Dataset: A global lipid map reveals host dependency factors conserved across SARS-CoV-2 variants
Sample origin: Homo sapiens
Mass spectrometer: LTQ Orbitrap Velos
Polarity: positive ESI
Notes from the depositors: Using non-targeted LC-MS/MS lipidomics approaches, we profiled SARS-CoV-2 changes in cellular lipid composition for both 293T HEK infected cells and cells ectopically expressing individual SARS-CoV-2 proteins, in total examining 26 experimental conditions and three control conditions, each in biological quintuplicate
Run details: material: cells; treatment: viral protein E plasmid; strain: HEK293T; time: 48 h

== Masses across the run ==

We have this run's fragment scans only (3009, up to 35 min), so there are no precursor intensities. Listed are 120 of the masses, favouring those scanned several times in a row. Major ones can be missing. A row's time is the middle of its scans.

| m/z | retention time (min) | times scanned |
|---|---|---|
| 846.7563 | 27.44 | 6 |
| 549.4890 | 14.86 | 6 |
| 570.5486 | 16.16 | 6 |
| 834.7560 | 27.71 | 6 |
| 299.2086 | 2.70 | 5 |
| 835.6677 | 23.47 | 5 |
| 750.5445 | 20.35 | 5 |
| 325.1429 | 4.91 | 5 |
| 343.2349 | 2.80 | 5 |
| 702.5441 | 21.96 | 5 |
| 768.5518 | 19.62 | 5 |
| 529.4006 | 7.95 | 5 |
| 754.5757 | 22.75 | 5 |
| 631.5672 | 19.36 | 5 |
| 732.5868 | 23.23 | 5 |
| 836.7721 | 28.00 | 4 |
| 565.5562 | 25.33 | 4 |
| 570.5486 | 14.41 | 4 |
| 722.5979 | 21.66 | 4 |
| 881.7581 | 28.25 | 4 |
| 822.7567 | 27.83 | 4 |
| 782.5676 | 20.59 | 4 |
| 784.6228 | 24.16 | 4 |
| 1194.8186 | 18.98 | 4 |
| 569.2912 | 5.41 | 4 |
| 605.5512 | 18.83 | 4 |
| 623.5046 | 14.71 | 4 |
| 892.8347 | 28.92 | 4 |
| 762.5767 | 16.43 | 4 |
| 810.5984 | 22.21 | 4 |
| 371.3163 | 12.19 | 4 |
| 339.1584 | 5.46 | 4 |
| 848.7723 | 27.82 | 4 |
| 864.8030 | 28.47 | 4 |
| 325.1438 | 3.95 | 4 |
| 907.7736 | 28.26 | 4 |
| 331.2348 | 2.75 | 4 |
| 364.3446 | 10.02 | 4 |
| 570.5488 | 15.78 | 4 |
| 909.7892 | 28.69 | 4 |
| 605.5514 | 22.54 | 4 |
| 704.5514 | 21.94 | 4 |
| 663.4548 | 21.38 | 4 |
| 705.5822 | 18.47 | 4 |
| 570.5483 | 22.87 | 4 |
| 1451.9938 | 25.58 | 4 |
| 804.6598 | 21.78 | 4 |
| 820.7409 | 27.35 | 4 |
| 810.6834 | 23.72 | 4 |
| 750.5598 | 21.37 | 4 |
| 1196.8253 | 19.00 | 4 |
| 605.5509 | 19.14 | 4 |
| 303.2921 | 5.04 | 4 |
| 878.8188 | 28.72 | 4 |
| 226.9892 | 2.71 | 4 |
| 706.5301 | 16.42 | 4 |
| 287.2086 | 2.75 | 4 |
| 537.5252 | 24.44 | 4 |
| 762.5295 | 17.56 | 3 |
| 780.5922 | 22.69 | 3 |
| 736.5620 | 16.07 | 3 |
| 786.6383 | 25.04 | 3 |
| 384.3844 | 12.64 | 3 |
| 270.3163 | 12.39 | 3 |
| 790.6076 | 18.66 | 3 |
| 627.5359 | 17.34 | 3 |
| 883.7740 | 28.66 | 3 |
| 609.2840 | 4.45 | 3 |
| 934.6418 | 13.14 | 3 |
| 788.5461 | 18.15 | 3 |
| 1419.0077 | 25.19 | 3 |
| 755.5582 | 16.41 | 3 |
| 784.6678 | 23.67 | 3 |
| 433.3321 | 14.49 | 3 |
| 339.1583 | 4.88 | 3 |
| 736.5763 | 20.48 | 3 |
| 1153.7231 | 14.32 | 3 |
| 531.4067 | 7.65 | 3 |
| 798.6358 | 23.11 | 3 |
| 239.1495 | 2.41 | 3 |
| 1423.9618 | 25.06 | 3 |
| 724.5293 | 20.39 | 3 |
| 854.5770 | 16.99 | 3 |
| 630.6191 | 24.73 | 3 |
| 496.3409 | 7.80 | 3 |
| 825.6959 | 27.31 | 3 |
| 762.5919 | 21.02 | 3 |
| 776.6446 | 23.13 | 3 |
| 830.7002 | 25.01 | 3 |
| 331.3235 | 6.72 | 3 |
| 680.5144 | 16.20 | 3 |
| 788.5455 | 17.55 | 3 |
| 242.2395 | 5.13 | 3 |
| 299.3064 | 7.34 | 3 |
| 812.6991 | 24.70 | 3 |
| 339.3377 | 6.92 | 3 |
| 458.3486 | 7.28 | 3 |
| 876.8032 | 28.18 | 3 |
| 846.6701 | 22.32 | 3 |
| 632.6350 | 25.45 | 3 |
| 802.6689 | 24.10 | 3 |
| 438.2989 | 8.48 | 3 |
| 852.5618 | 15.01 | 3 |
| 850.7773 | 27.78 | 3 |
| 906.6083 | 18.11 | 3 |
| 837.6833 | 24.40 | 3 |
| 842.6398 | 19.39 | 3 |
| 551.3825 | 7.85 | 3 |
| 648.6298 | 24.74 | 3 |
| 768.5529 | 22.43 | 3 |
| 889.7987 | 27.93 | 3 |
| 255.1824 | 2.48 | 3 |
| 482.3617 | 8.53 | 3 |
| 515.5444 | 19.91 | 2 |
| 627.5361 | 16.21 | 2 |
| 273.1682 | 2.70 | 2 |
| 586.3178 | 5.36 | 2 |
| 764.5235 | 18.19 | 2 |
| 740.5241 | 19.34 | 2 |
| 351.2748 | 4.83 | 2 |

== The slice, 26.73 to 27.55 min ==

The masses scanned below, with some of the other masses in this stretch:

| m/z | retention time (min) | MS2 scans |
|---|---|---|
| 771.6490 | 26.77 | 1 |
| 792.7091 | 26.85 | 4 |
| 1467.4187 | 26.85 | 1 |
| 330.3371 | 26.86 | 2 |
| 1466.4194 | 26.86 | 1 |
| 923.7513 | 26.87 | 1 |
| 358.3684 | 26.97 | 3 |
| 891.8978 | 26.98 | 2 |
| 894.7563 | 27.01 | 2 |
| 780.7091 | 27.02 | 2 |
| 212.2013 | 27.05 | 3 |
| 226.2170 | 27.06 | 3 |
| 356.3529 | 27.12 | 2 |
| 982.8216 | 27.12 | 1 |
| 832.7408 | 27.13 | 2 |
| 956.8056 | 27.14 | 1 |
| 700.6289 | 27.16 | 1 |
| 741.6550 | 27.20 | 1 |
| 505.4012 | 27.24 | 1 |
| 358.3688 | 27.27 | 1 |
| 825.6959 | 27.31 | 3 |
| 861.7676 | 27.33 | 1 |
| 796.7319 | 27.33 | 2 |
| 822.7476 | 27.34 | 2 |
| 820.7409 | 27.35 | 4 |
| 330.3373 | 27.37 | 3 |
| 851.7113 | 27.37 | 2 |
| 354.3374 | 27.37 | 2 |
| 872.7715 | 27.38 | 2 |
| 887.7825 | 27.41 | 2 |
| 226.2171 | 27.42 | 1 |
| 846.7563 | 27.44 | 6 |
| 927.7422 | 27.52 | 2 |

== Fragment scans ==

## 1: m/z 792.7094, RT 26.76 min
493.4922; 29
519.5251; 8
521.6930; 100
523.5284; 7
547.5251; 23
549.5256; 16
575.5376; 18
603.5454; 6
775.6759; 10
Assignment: Tentative composition C49H94NO6+.

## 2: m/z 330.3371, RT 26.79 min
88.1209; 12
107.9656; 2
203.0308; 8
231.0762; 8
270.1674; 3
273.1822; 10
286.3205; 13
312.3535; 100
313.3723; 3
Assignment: Tentative composition C20H44NO2+. Much of the strong signal is not assigned to this ion.

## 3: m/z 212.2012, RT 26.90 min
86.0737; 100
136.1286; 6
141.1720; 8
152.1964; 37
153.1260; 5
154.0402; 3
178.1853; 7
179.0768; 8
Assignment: Ion formula C13H26NO+; adduct and structure open. A better scan would help confirm this. (p = 0.90)

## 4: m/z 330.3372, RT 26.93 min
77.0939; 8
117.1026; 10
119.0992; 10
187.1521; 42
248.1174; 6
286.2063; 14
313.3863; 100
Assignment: Tentative composition C20H44NO2+. Much of the strong signal is not assigned to this ion.

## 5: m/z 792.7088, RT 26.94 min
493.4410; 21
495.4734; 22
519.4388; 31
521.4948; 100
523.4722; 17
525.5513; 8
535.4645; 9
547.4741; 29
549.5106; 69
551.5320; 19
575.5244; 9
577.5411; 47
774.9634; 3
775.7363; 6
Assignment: triacylglycerol; TG 46:2; C49H90O6; [M+NH4]+.
Assigned peaks:
521.4948 = C34H65O3+
523.4722 = C33H63O4+
547.4741 = C35H63O4+
575.5244 = C34H71O6+

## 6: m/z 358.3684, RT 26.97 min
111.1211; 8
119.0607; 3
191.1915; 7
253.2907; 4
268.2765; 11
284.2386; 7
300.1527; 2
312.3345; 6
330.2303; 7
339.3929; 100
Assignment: Tentative composition C22H48NO2+.

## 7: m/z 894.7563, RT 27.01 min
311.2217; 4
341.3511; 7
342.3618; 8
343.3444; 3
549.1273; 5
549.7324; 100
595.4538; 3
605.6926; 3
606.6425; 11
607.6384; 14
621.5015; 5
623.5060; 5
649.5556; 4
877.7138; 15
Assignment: Tentative composition C57H100NO6+.

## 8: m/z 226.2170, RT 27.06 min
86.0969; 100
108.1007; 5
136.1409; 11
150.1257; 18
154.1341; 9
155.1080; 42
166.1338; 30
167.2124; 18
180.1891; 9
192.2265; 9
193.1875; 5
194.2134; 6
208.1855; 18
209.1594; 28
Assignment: Tentative composition C14H28NO+. Much of the strong signal is not assigned to this ion.

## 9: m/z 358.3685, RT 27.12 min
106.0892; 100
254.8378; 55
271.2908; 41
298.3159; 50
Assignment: Ion formula C22H48NO2+; adduct and structure open.

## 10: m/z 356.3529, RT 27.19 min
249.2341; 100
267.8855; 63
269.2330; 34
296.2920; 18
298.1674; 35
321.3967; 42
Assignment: Tentative composition C22H46NO2+.

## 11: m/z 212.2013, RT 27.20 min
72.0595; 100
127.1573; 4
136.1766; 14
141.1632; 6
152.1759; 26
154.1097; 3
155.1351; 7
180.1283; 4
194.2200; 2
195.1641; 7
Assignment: Ion formula C13H26NO+; adduct and structure open. A better scan would help confirm this. Much of the strong signal is not assigned to this ion.

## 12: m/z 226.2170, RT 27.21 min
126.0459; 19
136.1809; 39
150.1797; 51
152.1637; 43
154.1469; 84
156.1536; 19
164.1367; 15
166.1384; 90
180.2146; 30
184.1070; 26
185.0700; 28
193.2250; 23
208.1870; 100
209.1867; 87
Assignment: Tentative composition C14H28NO+. A better scan would help confirm this. Much of the strong signal is not assigned to this ion.

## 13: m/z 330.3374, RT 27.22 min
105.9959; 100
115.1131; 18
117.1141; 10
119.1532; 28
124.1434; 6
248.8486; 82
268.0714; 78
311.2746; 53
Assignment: Tentative composition C20H44NO2+. Much of the strong signal is not assigned to this ion.

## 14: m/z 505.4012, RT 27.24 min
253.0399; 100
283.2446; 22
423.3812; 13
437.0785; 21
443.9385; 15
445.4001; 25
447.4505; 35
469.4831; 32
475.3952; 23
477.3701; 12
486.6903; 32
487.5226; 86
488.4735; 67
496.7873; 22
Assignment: Tentative composition C30H53N2O4+. Much of the strong signal is not assigned to this ion.

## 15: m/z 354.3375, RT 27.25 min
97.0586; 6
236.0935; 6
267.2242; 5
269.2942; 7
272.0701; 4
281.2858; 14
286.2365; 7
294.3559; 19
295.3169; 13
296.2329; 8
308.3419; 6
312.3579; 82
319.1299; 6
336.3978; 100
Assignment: Tentative composition C22H44NO2+. Much of the strong signal is not assigned to this ion.

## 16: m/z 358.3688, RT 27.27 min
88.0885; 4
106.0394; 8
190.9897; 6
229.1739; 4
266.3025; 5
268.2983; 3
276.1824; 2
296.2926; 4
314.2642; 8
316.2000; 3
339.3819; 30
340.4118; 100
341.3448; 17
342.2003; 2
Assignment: Tentative composition C22H48NO2+.

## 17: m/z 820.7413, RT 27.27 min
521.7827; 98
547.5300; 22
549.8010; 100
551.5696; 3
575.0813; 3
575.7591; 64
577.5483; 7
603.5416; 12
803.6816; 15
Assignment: Tentative composition C51H98NO6+. A better scan would help confirm this. Much of the strong signal is not assigned to this ion.

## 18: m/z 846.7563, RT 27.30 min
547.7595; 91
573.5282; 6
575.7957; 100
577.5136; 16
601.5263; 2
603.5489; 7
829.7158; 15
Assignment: Tentative composition C53H100NO6+. A better scan would help confirm this.

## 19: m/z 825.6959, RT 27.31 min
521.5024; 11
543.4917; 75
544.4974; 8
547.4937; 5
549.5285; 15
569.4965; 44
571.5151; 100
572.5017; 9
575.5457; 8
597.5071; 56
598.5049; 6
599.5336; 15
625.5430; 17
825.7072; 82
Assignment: Ion formula C51H94NaO6+; adduct and structure open. A better scan would help confirm this.

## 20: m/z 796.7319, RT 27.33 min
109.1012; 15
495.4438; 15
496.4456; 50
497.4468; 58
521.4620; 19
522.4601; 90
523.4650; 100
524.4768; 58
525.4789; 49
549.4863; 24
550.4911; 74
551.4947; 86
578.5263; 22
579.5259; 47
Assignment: Tentative composition C49H96NO6+. What was isolated is the M+2 isotope of that ion.

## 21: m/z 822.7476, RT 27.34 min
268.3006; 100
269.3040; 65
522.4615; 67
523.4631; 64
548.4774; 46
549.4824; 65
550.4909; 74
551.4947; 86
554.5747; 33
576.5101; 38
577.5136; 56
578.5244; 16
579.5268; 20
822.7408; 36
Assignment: Tentative composition C51H98NO6+. What was isolated is the M+2 isotope of that ion.

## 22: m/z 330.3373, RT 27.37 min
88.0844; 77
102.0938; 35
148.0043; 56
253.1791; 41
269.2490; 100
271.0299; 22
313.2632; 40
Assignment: Tentative composition C20H44NO2+. Much of the strong signal is not assigned to this ion.

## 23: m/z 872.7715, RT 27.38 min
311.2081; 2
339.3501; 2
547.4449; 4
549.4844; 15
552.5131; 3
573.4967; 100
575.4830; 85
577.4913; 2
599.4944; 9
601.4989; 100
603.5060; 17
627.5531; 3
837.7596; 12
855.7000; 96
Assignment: Ion formula C55H102NO6+; adduct and structure open. Much of the strong signal is not assigned to this ion.

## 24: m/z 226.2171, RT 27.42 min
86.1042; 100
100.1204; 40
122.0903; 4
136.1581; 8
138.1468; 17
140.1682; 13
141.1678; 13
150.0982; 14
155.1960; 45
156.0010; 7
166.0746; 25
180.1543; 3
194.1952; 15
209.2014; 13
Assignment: Tentative composition C14H28NO+. A better scan would help confirm this. Much of the strong signal is not assigned to this ion.

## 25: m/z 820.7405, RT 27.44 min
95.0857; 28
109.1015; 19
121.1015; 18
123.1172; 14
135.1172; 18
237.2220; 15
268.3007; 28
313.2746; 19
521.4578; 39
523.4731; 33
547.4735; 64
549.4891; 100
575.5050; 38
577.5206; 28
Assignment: Ion formula C51H98NO6+; adduct and structure open. (p = 1.00). Class: Glycerolipids.
Assigned peaks:
95.0857 = C7H11+
109.1015 = C8H13+
121.1015 = C9H13+
123.1172 = C9H15+
135.1172 = C10H15+
237.2220 = C16H29O+
268.3007 = C18H38N+
313.2746 = C19H37O3+
521.4578 = C33H61O4+
523.4731 = C33H63O4+
547.4735 = C35H63O4+
549.4891 = C35H65O4+
575.5050 = C37H67O4+
577.5206 = C37H69O4+

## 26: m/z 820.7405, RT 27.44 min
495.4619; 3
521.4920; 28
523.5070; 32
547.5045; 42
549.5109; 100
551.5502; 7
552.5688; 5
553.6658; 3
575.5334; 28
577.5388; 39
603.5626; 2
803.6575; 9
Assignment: Ion formula C51H98NO6+; adduct and structure open. A better scan would help confirm this.

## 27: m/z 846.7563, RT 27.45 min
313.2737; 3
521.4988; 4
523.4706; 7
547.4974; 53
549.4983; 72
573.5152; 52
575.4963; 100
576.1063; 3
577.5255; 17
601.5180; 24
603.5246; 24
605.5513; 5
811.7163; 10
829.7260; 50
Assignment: Ion formula C53H100NO6+; adduct and structure open.

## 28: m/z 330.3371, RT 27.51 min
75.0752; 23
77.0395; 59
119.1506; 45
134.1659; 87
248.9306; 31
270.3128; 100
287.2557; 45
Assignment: Tentative composition C20H44NO2+. Much of the strong signal is not assigned to this ion.

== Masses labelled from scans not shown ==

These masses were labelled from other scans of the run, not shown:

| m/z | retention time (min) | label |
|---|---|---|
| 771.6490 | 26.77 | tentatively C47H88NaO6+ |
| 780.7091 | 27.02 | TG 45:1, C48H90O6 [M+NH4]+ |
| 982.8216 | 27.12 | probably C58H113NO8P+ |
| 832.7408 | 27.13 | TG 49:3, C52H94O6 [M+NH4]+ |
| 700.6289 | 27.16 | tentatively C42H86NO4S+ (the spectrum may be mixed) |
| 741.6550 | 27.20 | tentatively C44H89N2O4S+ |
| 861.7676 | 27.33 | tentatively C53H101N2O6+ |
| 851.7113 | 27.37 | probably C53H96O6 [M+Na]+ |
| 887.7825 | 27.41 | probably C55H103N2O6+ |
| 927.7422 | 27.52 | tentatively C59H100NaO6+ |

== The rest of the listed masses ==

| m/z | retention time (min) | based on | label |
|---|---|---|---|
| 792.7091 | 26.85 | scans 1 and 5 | TG 46:2, C49H90O6 [M+NH4]+ |
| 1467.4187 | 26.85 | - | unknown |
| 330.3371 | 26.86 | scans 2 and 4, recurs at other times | tentatively C20H44NO2+ (the spectrum may be mixed) (perhaps background, or a peak's tail) |
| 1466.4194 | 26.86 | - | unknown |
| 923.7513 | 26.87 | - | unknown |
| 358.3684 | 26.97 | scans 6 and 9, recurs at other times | tentatively C22H48NO2+ (perhaps background, or a peak's tail) |
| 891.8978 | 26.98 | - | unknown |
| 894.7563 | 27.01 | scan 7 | tentatively C57H100NO6+ |
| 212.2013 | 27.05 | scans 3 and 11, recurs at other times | probably C13H26NO+ (perhaps background, or a peak's tail) |
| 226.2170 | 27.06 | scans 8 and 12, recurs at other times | tentatively C14H28NO+ (the spectrum may be mixed) (perhaps background, or a peak's tail) |
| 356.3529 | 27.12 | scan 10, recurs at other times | tentatively C22H46NO2+ (perhaps background, or a peak's tail) |
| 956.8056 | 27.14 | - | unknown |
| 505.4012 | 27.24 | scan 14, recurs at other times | tentatively C30H53N2O4+ (the spectrum may be mixed) (perhaps background, or a peak's tail) |
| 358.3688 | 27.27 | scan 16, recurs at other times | tentatively C22H48NO2+ (perhaps background, or a peak's tail) |
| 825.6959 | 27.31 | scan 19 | probably C51H94NaO6+ |
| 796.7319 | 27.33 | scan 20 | perhaps an isotope peak of C49H96NO6+ |
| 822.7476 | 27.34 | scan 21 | perhaps an isotope peak of C51H98NO6+ |
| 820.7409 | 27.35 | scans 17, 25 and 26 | tentatively C51H98NO6+ (the spectrum may be mixed) |
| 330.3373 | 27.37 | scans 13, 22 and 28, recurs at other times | tentatively C20H44NO2+ (the spectrum may be mixed) (perhaps background, or a peak's tail) |
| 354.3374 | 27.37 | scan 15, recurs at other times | tentatively C22H44NO2+ (the spectrum may be mixed) (perhaps background, or a peak's tail) |
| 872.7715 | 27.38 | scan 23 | probably C55H102NO6+ (the spectrum may be mixed) |
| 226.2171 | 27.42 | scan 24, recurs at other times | tentatively C14H28NO+ (the spectrum may be mixed) (perhaps background, or a peak's tail) |
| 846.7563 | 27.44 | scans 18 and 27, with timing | probably [M+NH4]+ of the molecule that gives 851.7113 (C53H96O6) |

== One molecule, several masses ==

- At 27.37 min, 2 masses probably come from one molecule, C53H96O6: 851.7113 [M+Na]+ and 846.7563 [M+NH4]+.